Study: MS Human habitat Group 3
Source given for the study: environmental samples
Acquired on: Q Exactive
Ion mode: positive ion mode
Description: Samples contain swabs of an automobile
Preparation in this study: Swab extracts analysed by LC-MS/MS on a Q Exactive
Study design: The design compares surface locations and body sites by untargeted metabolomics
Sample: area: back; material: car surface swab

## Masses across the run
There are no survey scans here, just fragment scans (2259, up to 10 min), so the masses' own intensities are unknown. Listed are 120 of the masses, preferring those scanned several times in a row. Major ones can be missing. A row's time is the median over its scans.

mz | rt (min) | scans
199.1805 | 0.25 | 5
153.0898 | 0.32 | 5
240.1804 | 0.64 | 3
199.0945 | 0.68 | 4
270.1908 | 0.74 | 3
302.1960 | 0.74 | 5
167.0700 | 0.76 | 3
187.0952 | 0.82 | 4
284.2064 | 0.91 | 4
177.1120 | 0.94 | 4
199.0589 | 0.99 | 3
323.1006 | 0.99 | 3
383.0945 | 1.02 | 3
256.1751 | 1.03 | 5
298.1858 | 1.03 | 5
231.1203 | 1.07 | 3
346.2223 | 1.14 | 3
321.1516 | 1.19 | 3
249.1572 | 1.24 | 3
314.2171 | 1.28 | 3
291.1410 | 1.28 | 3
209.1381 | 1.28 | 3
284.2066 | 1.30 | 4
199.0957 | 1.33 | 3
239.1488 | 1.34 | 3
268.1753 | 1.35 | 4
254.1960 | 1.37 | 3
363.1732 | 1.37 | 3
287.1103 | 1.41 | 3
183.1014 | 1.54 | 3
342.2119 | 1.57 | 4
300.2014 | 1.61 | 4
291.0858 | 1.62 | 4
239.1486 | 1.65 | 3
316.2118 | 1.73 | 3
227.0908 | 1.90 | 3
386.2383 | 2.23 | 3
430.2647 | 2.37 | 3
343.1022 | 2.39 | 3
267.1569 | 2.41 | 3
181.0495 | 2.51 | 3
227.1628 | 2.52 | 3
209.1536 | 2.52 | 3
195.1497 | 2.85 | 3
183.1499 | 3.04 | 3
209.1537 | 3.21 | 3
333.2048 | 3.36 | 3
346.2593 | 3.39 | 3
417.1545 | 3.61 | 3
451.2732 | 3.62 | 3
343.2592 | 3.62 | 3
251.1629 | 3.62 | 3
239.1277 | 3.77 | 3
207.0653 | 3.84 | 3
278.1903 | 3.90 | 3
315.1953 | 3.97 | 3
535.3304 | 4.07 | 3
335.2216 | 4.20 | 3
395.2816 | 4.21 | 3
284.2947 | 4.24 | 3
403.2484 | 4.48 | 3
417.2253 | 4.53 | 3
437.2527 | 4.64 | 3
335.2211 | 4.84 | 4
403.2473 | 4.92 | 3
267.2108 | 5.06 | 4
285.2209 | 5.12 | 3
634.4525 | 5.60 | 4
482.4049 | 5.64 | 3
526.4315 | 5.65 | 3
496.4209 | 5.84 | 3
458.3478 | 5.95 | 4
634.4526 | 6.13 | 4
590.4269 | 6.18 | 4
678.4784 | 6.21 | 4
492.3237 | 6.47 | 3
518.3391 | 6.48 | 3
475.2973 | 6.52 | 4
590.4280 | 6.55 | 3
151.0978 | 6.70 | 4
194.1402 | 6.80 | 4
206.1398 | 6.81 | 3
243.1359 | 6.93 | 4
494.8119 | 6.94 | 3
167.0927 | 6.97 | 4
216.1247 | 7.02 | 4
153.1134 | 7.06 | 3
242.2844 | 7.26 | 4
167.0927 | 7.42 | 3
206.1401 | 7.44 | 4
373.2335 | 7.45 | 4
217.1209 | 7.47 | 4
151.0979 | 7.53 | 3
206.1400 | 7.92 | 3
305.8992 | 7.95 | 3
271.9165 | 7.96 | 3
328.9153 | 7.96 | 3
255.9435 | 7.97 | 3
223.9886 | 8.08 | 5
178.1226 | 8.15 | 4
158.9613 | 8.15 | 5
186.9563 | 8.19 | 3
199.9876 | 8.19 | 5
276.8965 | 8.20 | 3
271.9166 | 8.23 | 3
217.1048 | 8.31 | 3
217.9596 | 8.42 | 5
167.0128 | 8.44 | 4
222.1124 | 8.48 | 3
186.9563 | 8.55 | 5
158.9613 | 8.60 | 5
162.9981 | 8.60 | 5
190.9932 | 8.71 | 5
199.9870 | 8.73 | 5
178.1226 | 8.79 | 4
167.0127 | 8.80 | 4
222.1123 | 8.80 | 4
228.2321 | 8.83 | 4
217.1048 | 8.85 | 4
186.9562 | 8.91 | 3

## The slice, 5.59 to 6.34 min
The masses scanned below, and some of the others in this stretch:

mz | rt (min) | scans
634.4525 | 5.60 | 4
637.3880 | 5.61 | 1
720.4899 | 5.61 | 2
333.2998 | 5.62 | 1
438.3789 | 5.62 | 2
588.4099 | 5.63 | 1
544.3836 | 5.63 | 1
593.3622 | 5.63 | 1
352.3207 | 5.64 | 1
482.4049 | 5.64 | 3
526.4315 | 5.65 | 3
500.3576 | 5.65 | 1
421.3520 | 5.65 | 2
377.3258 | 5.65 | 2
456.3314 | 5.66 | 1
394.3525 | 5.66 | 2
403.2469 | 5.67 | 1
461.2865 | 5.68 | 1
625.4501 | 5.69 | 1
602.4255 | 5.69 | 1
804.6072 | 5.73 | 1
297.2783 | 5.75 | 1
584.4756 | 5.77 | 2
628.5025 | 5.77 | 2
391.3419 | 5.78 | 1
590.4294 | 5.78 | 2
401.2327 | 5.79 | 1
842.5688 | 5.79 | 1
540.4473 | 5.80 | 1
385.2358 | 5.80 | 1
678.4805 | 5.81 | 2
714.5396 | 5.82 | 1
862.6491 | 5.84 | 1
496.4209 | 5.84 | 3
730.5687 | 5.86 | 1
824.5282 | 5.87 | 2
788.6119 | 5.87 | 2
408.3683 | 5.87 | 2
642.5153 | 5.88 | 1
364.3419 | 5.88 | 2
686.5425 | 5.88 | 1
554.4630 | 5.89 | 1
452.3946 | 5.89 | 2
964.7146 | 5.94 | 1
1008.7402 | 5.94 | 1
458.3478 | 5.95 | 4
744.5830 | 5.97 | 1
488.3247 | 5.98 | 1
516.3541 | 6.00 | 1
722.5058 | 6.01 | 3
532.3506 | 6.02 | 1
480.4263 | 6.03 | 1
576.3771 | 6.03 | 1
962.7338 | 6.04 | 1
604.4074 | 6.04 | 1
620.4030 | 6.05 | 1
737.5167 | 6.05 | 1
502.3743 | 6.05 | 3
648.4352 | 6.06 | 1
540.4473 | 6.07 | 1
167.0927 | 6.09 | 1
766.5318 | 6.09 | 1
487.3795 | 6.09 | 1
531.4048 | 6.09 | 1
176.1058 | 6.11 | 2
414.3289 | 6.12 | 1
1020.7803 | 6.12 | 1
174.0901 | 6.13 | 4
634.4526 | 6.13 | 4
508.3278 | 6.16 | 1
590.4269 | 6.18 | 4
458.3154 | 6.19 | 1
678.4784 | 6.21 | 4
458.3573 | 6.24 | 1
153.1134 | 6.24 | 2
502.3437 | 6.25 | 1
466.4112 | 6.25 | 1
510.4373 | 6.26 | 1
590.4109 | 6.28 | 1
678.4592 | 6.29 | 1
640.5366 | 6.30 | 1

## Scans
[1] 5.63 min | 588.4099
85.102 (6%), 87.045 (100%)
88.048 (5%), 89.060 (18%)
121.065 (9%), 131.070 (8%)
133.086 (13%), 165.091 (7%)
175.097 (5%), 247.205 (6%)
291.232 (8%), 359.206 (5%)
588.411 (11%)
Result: [M+NH4]+ of C31H54O9; best candidate, uncertain: CCCCCCCCCc1ccc(OCCOCCOCCOCCOCCOCCOCCOC(C)=O)cc1. Estimated probability 0.63.
Candidates for C31H54O9 [M+NH4]+, with the chance of each:
- CCCCCCCCCc1ccc(OCCOCCOCCOCCOCCOCCOCCOC(C)=O)cc1 (0.63)
- CCCCCCCCCc1ccc(OCCOCCOCCOCCOCCOCCOCCOCC=O)cc1 (0.04)
- CCCCCCCCCc1ccc(OCCOCCOCCOCCOCCOCCOCCCC(=O)O)cc1 (0.04)
- not listed (0.29)
Assigned peaks:
- 588.411 C31H58NO9+ precursor
- 359.206 C18H31O7+
- 291.232 C19H31O2+
- 247.205 C17H27O+
- 175.097 C8H15O4+
- 165.091 C10H13O2+
- 131.070 C6H11O3+
- 121.065 C8H9O+
- 87.045 C4H7O2+
- 85.102 C6H13+

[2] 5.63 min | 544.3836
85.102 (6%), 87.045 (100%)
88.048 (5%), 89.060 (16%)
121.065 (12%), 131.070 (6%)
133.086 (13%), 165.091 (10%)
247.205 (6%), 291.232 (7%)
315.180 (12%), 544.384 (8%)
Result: [M+NH4]+ of C29H50O8; best candidate, uncertain: CCCCCCCCCc1ccc(OCCOCCOCCOCCOCCOCCOC(C)=O)cc1. Estimated probability 0.52.
Candidates for C29H50O8 [M+NH4]+, with the chance of each:
- CCCCCCCCCc1ccc(OCCOCCOCCOCCOCCOCCOC(C)=O)cc1 (0.52)
- CCCCCCCCCc1ccc(OCCOCCOCCOCCOCCOCCCC(=O)O)cc1 (0.06)
- CCCCCCCCCc1ccc(OCCOCCOCCOCCOCCOCCOCC=O)cc1 (0.04)
- CCCCCCCCCc1ccc(OCCOCCOCCOCCOCCOCCC(=O)OC)cc1 (0.03)
- not listed (0.35)
Assigned peaks:
- 544.384 C29H54NO8+ precursor
- 315.180 C16H27O6+
- 291.232 C19H31O2+
- 247.205 C17H27O+
- 165.091 C10H13O2+
- 131.070 C6H11O3+
- 121.065 C8H9O+
- 87.045 C4H7O2+
- 85.102 C6H13+

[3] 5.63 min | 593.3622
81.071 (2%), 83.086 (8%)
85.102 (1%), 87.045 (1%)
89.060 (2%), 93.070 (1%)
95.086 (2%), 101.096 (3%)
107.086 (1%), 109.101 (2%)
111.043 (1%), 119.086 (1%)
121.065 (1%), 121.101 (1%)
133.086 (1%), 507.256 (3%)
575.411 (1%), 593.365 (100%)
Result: Comes out with scan 1, and the two masses fit one molecule, C31H54O9, as [M+NH4]+ there and [M+Na]+ here. [M+Na]+ of C31H54O9; best candidate, uncertain: CCCCCCCCCc1ccc(OCCOCCOCCOCCOCCOCCOCCOC(C)=O)cc1. Another ion of the same compound would help confirm this. Estimated probability 0.55.
Assigned peaks:
- 593.365 C31H54NaO9+ precursor
- 507.256 C25H40NaO9+ loss of C6H14
- 121.101 C9H13+
- 121.065 C8H9O+
- 119.086 C9H11+
- 111.043 C6H7O2+
- 109.101 C8H13+
- 107.086 C8H11+
- 101.096 C6H13O+
- 95.086 C7H11+
- 93.070 C7H9+
- 87.045 C4H7O2+
- 85.102 C6H13+
- 83.086 C6H11+
- 81.071 C6H9+

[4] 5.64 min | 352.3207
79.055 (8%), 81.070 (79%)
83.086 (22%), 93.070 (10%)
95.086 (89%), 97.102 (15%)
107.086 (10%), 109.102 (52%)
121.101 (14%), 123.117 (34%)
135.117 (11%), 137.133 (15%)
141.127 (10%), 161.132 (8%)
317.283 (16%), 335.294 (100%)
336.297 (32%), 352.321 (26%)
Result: A weak lead: FA 22:3, C22H38O2, [M+NH4]+. Estimated probability 0.55.
Assigned peaks:
- 352.321 C22H42NO2+ precursor
- 335.294 C22H39O2+ loss of NH3
- 317.283 C22H37O+ loss of H2O + NH3
- 161.132 C12H17+
- 141.127 C9H17O+
- 137.133 C10H17+
- 135.117 C10H15+
- 123.117 C9H15+
- 121.101 C9H13+
- 109.102 C8H13+
- 107.086 C8H11+
- 97.102 C7H13+
- 95.086 C7H11+
- 93.070 C7H9+
- 83.086 C6H11+
- 81.070 C6H9+
- 79.055 C6H7+

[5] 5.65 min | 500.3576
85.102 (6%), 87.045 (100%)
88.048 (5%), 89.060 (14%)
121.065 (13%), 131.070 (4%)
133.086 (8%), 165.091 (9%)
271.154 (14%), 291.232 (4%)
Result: C27H50NO7+; most likely C27H46O7 as [M+NH4]+. No structure assigned. Estimated probability 0.71.
Candidates for C27H46O7 [M+NH4]+, with the chance of each:
- CCCCCCCCCc1ccc(OCCOCCOCCOCCOCCOC(C)=O)cc1 (0.23)
- not listed (0.77)
Assigned peaks:
- 291.232 C19H31O2+
- 271.154 C14H23O5+
- 165.091 C10H13O2+
- 131.070 C6H11O3+
- 121.065 C8H9O+
- 87.045 C4H7O2+
- 85.102 C6H13+

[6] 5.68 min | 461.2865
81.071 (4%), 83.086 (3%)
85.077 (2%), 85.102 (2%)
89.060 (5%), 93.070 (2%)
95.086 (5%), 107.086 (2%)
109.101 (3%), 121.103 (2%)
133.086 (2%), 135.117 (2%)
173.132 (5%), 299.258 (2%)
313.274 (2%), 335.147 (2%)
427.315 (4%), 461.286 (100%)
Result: By mass alone: 173.132 C13H17+, 135.117 C10H15+, 109.101 C8H13+, 107.086 C8H11+, 95.086 C7H11+, 93.070 C7H9+, 89.060 C4H9O2+, 85.102 C6H13+, 83.086 C6H11+, 81.071 C6H9+. Commonly read as 89.060 (polyethylene glycol unit), though other structures fit.

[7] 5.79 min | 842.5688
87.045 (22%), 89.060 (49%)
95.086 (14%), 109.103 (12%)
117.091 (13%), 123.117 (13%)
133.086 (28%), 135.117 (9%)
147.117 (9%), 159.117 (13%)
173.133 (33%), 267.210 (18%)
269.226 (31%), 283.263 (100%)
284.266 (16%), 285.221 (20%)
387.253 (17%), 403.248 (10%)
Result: By mass alone: 173.133 C13H17+, 159.117 C12H15+, 147.117 C11H15+, 135.117 C10H15+, 123.117 C9H15+, 117.091 C6H13O2+, 95.086 C7H11+, 89.060 C4H9O2+. Commonly read as 89.060 (polyethylene glycol unit), though other structures fit.

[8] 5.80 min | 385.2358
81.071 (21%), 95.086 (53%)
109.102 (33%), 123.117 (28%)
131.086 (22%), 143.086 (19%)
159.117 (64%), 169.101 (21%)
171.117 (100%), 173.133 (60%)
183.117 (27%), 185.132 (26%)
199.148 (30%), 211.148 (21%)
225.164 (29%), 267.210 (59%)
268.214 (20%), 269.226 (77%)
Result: [M+H-H2O]+ of C24H34O5; a weak lead is Abiesadine f, CC(C)c1ccc2c(c1)C(O)CC1C(C)(COC(=O)CCC(=O)O)CCCC21C or something close to it. Estimated probability 0.50.
Candidates for C24H34O5 [M+H-H2O]+, with the chance of each:
- Abiesadine f, CC(C)c1ccc2c(c1)C(O)CC1C(C)(COC(=O)CCC(=O)O)CCCC21C (0.14)
- not listed (0.86)
Assigned peaks:
- 269.226 C20H29+
- 267.210 C20H27+
- 225.164 C17H21+
- 211.148 C16H19+
- 199.148 C15H19+
- 185.132 C14H17+
- 183.117 C14H15+
- 173.133 C13H17+
- 171.117 C13H15+
- 169.101 C13H13+
- 159.117 C12H15+
- 143.086 C11H11+
- 131.086 C10H11+
- 123.117 C9H15+
- 109.102 C8H13+
- 95.086 C7H11+
- 81.071 C6H9+

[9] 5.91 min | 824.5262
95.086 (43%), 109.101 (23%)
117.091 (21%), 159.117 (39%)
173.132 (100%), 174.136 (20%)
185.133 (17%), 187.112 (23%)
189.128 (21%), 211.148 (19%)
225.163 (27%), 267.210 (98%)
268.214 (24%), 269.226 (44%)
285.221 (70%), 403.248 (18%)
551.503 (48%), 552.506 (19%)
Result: By mass alone: 173.132 C13H17+, 159.117 C12H15+, 109.101 C8H13+, 95.086 C7H11+.

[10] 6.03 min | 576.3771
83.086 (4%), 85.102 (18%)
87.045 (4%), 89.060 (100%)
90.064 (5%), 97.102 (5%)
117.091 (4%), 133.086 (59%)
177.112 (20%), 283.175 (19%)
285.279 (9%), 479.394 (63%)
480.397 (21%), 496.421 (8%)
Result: [M+NH4]+ of C26H54O10S; a weak lead is CCCCCCCCCCCCCCOCCOCCOCCOCCOCCOCCOS(=O)(=O)O or something close to it. Estimated probability 0.54.
Assigned peaks:
- 479.394 C26H55O7+ loss of H3NO3S
- 285.279 C18H37O2+
- 283.175 C12H27O7+
- 177.112 C8H17O4+
- 117.091 C6H13O2+
- 97.102 C7H13+
- 89.060 C4H9O2+
- 87.045 C4H7O2+
- 85.102 C6H13+
- 83.086 C6H11+

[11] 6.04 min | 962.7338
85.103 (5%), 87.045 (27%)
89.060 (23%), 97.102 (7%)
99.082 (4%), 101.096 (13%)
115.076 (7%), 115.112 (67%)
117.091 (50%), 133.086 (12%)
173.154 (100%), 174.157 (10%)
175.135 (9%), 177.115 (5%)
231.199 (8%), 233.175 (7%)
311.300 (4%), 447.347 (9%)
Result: Best ion formula, uncertain: C49H104NO16+. Estimated probability 0.50.
Candidates for C49H100O16 [M+NH4]+, with the chance of each:
- CCCCOCC(C)OCC(C)OCC(C)OCC(C)OCC(C)OCC(C)OCC(C)OCC(C)OCC(C)OCC(C)OCC(C)OCC(C)OCC(C)OCC(C)OCC(C)O (in silico) (0.13)
- not listed (0.87)
Assigned peaks:
- 447.347 C28H47O4+
- 233.175 C12H25O4+
- 173.154 C10H21O2+
- 117.091 C6H13O2+
- 115.112 C7H15O+
- 115.076 C6H11O2+
- 101.096 C6H13O+
- 97.102 C7H13+
- 89.060 C4H9O2+
- 87.045 C4H7O2+

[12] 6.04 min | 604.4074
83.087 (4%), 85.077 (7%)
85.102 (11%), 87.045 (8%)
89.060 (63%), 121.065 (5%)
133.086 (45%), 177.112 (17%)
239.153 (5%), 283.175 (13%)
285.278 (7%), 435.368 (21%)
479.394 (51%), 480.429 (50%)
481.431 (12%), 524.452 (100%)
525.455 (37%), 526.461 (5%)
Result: Best ion formula, uncertain: C28H62NO10S+. The call may need more than this one scan. Estimated probability 0.54.
Candidates for C28H58O10S [M+NH4]+, with the chance of each:
- CCCCCCCCCCCCCCCCOCCOCCOCCOCCOCCOCCOS(=O)(=O)O (0.30)
- not listed (0.70)
Assigned peaks:
- 479.394 C26H55O7+
- 435.368 C24H51O6+
- 285.278 C18H37O2+
- 177.112 C8H17O4+
- 121.065 C8H9O+
- 89.060 C4H9O2+
- 85.102 C6H13+

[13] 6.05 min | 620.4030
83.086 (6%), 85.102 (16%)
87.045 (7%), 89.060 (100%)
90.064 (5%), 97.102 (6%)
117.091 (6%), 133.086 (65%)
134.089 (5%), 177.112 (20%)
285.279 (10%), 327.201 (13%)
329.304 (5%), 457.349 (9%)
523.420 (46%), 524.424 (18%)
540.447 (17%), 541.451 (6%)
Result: Likely CCCCCCCCCCCCCCOCCOCCOCCOCCOCCOCCOCCOS(=O)(=O)O or a close isomer (C28H58O11S, [M+NH4]+). Estimated probability 0.71.
Assigned peaks:
- 523.420 C28H59O8+ loss of H3NO3S
- 329.304 C20H41O3+
- 285.279 C18H37O2+
- 177.112 C8H17O4+
- 117.091 C6H13O2+
- 97.102 C7H13+
- 89.060 C4H9O2+
- 87.045 C4H7O2+
- 85.102 C6H13+
- 83.086 C6H11+

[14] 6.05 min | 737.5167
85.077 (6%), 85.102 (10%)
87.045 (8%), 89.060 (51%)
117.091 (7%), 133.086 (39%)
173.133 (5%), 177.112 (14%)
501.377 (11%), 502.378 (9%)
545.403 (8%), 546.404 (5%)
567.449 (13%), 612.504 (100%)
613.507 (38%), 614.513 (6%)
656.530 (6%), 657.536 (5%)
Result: By mass alone: 173.133 C13H17+, 89.060 C4H9O2+, 85.102 C6H13+, 85.077 C4H9N2+. Commonly read as 89.060 (polyethylene glycol unit), though other structures fit.

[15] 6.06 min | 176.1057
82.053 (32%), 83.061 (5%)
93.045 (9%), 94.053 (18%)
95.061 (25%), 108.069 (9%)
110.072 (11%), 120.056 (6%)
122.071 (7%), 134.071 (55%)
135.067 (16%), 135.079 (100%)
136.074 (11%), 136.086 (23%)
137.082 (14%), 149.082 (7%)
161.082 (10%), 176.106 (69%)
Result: Best ion formula, uncertain: C11H14NO+. This scan alone may not settle the call.

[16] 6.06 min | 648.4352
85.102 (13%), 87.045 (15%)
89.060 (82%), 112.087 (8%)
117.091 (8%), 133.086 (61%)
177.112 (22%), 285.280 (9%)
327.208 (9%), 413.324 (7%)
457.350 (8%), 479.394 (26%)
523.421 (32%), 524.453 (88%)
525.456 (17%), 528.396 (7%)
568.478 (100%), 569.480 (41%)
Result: Neutral losses: SO3 to 568.478. By mass alone: 117.091 C6H13O2+, 89.060 C4H9O2+, 85.102 C6H13+. Commonly read as 89.060 (polyethylene glycol unit), though other structures fit.

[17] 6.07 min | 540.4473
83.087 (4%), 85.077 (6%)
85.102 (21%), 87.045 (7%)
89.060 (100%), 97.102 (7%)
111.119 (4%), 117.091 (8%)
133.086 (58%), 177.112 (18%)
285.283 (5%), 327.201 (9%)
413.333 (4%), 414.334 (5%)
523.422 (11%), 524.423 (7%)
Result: [M+NH4]+ of C28H58O8; a weak lead is CCCCCCCCCCCCCCOCCOCCOCCOCCOCCOCCOCCO or something close to it. Estimated probability 0.52. Likely class: Organooxygen compounds.
Assigned peaks:
- 523.422 C28H59O8+ loss of NH3
- 327.201 C14H31O8+
- 117.091 C6H13O2+
- 97.102 C7H13+
- 85.102 C6H13+

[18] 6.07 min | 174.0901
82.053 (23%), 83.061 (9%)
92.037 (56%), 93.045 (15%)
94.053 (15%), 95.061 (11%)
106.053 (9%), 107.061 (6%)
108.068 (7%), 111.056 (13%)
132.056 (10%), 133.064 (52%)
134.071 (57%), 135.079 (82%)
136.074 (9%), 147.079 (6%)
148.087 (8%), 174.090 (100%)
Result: By mass alone: 107.061 C6H7N2+, 95.061 C5H7N2+.

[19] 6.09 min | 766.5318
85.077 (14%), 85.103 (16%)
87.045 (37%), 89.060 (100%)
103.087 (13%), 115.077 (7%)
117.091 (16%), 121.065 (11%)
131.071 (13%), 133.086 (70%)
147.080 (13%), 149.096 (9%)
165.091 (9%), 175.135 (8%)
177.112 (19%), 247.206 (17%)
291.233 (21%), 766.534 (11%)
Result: [M+NH4]+ of C39H72O13; a weak lead is CCCCCCCCCc1ccc(OCCOCCOCCOCCOCCOCCOCCOCCOCCOCCOCCOCCO)cc1 or something close to it. Estimated probability 0.52.
Candidates for C39H72O13 [M+NH4]+, with the chance of each:
- CCCCCCCCCc1ccc(OCCOCCOCCOCCOCCOCCOCCOCCOCCOCCOCCOCCO)cc1 (0.33)
- CCCCCCC(C)(C)c1ccc(OCCOCCOCCOCCOCCOCCOCCOCCOCCOCCOCCOCCO)cc1 (0.04)
- not listed (0.63)
Assigned peaks:
- 766.534 C39H76NO13+ precursor
- 291.233 C19H31O2+
- 247.206 C17H27O+
- 177.112 C8H17O4+
- 165.091 C10H13O2+
- 149.096 C10H13O+
- 147.080 C10H11O+
- 131.071 C6H11O3+
- 121.065 C8H9O+
- 117.091 C6H13O2+
- 89.060 C4H9O2+
- 87.045 C4H7O2+

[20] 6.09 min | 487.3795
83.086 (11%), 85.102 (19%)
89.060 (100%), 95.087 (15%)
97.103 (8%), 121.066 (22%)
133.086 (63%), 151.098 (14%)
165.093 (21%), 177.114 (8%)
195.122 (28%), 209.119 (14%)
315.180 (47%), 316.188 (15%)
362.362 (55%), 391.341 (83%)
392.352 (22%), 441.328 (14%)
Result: By mass alone: 89.060 C4H9O2+, 83.086 C6H11+. Commonly read as 89.060 (polyethylene glycol unit), though other structures fit.

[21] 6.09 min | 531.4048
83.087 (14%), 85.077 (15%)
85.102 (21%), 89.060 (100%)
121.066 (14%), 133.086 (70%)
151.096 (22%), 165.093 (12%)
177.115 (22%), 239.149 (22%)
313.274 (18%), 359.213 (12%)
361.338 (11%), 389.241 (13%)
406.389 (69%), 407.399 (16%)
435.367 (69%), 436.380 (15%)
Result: By mass alone: 89.060 C4H9O2+, 85.102 C6H13+. Commonly read as 89.060 (polyethylene glycol unit), though other structures fit.

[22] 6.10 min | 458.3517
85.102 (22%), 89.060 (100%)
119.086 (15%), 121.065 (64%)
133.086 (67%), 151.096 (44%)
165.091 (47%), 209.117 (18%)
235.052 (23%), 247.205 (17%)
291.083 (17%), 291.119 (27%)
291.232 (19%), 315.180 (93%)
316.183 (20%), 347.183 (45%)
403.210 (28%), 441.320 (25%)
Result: By mass alone: 119.086 C9H11+, 89.060 C4H9O2+, 85.102 C6H13+. Commonly read as 89.060 (polyethylene glycol unit), though other structures fit.

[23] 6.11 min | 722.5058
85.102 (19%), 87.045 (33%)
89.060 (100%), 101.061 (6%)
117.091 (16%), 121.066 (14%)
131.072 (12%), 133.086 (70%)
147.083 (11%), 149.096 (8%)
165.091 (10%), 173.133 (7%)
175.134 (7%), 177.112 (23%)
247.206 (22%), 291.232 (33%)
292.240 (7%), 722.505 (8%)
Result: [M+NH4]+ of C37H68O12; a weak lead is CCCCCCCCCc1ccc(OCCOCCOCCOCCOCCOCCOCCOCCOCCOCCOCCO)cc1 or something close to it. Estimated probability 0.52.
Candidates for C37H68O12 [M+NH4]+, with the chance of each:
- CCCCCCCCCc1ccc(OCCOCCOCCOCCOCCOCCOCCOCCOCCOCCOCCO)cc1 (0.34)
- CCCCCCC(C)(C)c1ccc(OCCOCCOCCOCCOCCOCCOCCOCCOCCOCCOCCO)cc1 (0.09)
- CCC(C)CCC(CC)c1ccc(OCCOCCOCCOCCOCCOCCOCCOCCOCCOCCOCCO)cc1 (0.04)
- not listed (0.53)
Assigned peaks:
- 722.505 C37H72NO12+ precursor
- 291.232 C19H31O2+
- 247.206 C17H27O+
- 177.112 C8H17O4+
- 175.134 C9H19O3+
- 173.133 C13H17+
- 165.091 C10H13O2+
- 149.096 C10H13O+
- 117.091 C6H13O2+
- 89.060 C4H9O2+
- 87.045 C4H7O2+
- 85.102 C6H13+

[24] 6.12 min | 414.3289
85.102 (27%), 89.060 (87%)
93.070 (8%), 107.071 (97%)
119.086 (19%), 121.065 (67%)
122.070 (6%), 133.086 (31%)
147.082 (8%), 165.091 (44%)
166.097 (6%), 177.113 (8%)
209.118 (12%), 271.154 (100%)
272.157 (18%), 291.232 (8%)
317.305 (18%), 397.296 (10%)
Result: By mass alone: 119.086 C9H11+, 107.071 C4H11O3+, 93.070 C7H9+, 89.060 C4H9O2+, 85.102 C6H13+. Commonly read as 89.060 (polyethylene glycol unit), though other structures fit.

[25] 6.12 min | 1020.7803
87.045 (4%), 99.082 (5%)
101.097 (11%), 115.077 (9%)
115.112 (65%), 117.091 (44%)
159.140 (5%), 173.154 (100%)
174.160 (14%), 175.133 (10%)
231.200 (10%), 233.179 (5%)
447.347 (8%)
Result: Best ion formula, uncertain: C52H110NO17+. Estimated probability 0.64.
Candidates for C52H106O17 [M+NH4]+, with the chance of each:
- CCCCOCC(C)OCC(C)OCC(C)OCC(C)OCC(C)OCC(C)OCC(C)OCC(C)OCC(C)OCC(C)OCC(C)OCC(C)OCC(C)OCC(C)OCC(C)OCC(C)O (0.48)
- not listed (0.52)
Assigned peaks:
- 447.347 C28H47O4+
- 231.200 C16H25N+•
- 175.133 C9H19O3+
- 173.154 C10H21O2+
- 117.091 C6H13O2+
- 115.112 C7H15O+
- 101.097 C6H13O+

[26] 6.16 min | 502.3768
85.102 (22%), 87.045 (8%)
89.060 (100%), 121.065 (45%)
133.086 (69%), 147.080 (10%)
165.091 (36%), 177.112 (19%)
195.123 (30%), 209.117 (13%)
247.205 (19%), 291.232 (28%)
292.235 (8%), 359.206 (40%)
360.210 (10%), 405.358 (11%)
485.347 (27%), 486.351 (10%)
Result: Best ion formula, uncertain: C27H52NO7+. This scan alone may not settle the call. Estimated probability 0.54.
Candidates for C27H48O7 [M+NH4]+, with the chance of each:
- CCCCCCC(C)(C)c1ccc(OCCOCCOCCOCCOCCOCCO)cc1 (0.09)
- CCCCCCCCCc1ccc(OCCOCCOCCOCCOCCOCCO)cc1 (0.06)
- not listed (0.85)
Assigned peaks:
- 485.347 C27H49O7+ loss of NH3
- 405.358 C23H49O5+ loss of C4H3NO2
- 359.206 C18H31O7+
- 247.205 C17H27O+
- 209.117 C12H17O3+
- 195.123 C8H19O5+
- 165.091 C10H13O2+
- 147.080 C10H11O+
- 121.065 C8H9O+
- 87.045 C4H7O2+
- 85.102 C6H13+

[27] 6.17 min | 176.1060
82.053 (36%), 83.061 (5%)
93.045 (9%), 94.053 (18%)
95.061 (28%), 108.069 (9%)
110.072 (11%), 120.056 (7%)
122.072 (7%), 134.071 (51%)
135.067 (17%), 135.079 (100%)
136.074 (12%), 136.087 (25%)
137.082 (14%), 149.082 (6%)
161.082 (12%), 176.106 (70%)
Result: Best ion formula, uncertain: C11H14NO+. This scan alone may not settle the call.

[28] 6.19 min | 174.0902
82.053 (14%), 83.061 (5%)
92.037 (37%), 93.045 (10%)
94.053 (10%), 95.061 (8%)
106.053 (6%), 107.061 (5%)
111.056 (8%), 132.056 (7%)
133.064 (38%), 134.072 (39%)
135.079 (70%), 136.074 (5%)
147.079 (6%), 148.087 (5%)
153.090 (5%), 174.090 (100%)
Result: By mass alone: 107.061 C6H7N2+.

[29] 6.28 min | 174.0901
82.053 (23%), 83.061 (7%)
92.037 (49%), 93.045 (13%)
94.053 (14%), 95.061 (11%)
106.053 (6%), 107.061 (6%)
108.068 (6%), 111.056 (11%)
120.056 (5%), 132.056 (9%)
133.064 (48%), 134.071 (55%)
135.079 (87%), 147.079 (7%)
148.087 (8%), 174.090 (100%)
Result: Unknown.

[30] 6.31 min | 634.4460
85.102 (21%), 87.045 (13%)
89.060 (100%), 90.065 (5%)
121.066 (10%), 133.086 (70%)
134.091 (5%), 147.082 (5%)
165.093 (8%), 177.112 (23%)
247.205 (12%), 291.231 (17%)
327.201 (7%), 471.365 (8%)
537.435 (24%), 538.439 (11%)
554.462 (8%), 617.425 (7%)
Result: By mass alone: 89.060 C4H9O2+, 87.045 C4H7O2+, 85.102 C6H13+. Commonly read as 89.060 (polyethylene glycol unit), though other structures fit.

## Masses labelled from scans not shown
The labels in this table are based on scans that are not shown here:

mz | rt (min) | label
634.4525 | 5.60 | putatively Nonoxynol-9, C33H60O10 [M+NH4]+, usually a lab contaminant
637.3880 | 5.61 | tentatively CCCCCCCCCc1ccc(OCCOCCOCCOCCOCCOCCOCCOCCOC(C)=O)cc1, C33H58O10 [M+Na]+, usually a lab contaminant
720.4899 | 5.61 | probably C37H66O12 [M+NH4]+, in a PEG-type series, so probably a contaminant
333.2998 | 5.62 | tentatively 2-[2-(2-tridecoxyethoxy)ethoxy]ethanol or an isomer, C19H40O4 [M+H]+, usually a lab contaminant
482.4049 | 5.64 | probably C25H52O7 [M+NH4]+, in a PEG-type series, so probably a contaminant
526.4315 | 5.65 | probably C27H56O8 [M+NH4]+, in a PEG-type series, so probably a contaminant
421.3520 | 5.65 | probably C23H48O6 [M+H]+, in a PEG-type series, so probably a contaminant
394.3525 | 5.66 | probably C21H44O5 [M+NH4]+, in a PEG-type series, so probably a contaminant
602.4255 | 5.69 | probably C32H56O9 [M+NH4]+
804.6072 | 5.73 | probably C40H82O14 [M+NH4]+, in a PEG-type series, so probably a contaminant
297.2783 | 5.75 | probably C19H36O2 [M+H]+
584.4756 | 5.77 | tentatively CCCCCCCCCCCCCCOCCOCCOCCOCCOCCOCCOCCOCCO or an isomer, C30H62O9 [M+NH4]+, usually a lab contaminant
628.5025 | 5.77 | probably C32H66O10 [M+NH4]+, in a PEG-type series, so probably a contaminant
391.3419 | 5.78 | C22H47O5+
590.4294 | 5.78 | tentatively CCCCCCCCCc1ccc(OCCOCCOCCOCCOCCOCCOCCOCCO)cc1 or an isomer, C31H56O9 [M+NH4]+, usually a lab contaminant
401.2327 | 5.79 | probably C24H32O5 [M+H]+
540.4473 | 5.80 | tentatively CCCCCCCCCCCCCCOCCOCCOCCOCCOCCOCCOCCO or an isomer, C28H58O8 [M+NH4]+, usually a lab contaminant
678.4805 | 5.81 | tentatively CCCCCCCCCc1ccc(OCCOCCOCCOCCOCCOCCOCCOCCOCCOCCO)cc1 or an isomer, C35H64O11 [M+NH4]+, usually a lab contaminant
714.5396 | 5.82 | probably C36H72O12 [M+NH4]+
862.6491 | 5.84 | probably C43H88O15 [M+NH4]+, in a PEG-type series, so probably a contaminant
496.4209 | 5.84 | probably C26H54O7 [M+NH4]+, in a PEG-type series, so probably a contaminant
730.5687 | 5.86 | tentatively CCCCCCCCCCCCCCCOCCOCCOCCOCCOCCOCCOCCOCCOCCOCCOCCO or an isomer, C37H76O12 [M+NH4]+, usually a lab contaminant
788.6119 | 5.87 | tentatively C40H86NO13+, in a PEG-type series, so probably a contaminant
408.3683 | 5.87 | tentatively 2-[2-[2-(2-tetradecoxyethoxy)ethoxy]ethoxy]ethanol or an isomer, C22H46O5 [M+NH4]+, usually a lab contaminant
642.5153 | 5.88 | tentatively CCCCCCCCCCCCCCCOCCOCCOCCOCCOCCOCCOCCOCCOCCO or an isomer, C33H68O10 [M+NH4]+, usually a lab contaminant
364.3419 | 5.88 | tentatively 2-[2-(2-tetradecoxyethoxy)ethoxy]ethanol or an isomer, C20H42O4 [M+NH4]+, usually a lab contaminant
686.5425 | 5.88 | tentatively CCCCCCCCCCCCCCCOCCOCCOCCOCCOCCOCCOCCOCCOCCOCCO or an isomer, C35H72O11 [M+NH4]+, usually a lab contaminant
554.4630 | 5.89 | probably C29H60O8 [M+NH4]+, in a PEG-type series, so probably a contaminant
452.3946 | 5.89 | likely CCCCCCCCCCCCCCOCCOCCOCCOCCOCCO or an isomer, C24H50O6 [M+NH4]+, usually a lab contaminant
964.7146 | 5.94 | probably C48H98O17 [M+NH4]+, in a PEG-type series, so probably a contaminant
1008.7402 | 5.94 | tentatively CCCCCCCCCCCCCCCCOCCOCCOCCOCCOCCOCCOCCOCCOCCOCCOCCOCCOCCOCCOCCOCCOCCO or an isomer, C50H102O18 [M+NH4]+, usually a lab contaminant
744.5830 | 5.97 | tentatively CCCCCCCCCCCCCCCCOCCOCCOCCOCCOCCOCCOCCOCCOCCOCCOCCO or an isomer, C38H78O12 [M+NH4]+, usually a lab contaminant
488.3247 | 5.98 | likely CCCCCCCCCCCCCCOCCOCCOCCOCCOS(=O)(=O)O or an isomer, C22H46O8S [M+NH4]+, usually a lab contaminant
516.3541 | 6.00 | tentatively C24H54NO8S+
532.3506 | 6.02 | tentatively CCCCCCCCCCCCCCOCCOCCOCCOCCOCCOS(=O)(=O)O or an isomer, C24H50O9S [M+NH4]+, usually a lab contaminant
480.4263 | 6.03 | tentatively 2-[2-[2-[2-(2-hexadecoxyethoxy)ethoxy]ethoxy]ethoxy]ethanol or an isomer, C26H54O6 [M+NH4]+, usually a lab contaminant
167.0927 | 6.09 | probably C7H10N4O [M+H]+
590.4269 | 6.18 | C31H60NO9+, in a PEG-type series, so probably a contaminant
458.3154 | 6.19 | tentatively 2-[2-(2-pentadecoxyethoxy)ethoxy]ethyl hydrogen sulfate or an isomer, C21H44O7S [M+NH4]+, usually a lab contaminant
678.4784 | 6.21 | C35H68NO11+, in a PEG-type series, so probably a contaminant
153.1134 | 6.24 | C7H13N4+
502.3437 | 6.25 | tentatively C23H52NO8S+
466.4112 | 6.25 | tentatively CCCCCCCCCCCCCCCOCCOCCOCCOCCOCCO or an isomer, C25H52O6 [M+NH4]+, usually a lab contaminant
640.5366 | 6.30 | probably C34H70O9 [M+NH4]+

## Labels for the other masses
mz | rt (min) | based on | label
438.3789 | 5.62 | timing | probably [M+NH4]+ of the molecule that gives 421.3520 (C23H48O6), in a PEG-type series, so probably a contaminant
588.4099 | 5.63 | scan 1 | tentatively CCCCCCCCCc1ccc(OCCOCCOCCOCCOCCOCCOCCOC(C)=O)cc1, C31H54O9 [M+NH4]+, usually a lab contaminant
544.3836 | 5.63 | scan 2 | tentatively CCCCCCCCCc1ccc(OCCOCCOCCOCCOCCOCCOC(C)=O)cc1, C29H50O8 [M+NH4]+, usually a lab contaminant
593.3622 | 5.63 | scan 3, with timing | probably [M+Na]+ of the molecule that gives 588.4099 (C31H54O9), usually a lab contaminant
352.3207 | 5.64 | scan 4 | tentatively FA 22:3, C22H38O2 [M+NH4]+
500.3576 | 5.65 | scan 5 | probably C27H46O7 [M+NH4]+, in a PEG-type series, so probably a contaminant
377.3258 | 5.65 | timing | probably [M+H]+ of the molecule that gives 394.3525 (C21H44O5), in a PEG-type series, so probably a contaminant
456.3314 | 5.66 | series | likely an ethoxylated polymer, in a series with steps of C2H4O
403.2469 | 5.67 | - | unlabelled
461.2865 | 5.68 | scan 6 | unlabelled
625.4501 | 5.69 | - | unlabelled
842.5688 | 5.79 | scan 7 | unlabelled
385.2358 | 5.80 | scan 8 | tentatively Abiesadine f or an isomer, C24H34O5 [M+H-H2O]+
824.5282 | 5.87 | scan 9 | unlabelled
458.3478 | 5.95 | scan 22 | unlabelled
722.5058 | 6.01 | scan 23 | tentatively CCCCCCCCCc1ccc(OCCOCCOCCOCCOCCOCCOCCOCCOCCOCCOCCO)cc1 or an isomer, C37H68O12 [M+NH4]+, usually a lab contaminant
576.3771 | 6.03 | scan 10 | tentatively CCCCCCCCCCCCCCOCCOCCOCCOCCOCCOCCOS(=O)(=O)O or an isomer, C26H54O10S [M+NH4]+, usually a lab contaminant
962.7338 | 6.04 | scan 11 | tentatively C49H104NO16+
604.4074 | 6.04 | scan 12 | tentatively C28H62NO10S+
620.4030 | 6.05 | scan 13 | likely CCCCCCCCCCCCCCOCCOCCOCCOCCOCCOCCOCCOS(=O)(=O)O or an isomer, C28H58O11S [M+NH4]+, usually a lab contaminant
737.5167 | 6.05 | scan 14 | unlabelled
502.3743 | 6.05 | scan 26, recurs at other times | tentatively C27H52NO7+ (perhaps background, or a peak's tail)
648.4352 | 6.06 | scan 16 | unlabelled
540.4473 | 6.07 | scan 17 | tentatively CCCCCCCCCCCCCCOCCOCCOCCOCCOCCOCCOCCO or an isomer, C28H58O8 [M+NH4]+, usually a lab contaminant
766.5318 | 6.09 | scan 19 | tentatively CCCCCCCCCc1ccc(OCCOCCOCCOCCOCCOCCOCCOCCOCCOCCOCCOCCO)cc1 or an isomer, C39H72O13 [M+NH4]+, usually a lab contaminant
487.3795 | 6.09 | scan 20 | unlabelled
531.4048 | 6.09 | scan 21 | unlabelled
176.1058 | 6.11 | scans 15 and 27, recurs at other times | tentatively C11H14NO+ (perhaps background, or a peak's tail)
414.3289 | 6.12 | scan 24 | unlabelled
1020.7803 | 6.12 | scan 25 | tentatively C52H110NO17+
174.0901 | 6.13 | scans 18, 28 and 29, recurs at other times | unlabelled (perhaps background, or a peak's tail)
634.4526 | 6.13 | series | likely an ethoxylated polymer, in a series with steps of C2H4O
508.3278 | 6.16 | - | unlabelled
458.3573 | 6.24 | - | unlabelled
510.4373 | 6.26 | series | likely an ethoxylated polymer, in a series with steps of C2H4O
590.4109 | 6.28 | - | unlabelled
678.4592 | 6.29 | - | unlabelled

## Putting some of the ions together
- At 5.63 min, 2 masses probably come from one molecule, tentatively CCCCCCCCCc1ccc(OCCOCCOCCOCCOCCOCCOCCOC(C)=O)cc1 (C31H54O9), usually a lab contaminant: 588.4099 [M+NH4]+ and 593.3622 [M+Na]+.
- At 5.65 min, 2 masses probably come from one molecule, C23H48O6, in a PEG-type series, so probably a contaminant: 421.3520 [M+H]+ and 438.3789 [M+NH4]+.
- At 5.66 min, 2 masses probably come from one molecule, C21H44O5, in a PEG-type series, so probably a contaminant: 394.3525 [M+NH4]+ and 377.3258 [M+H]+.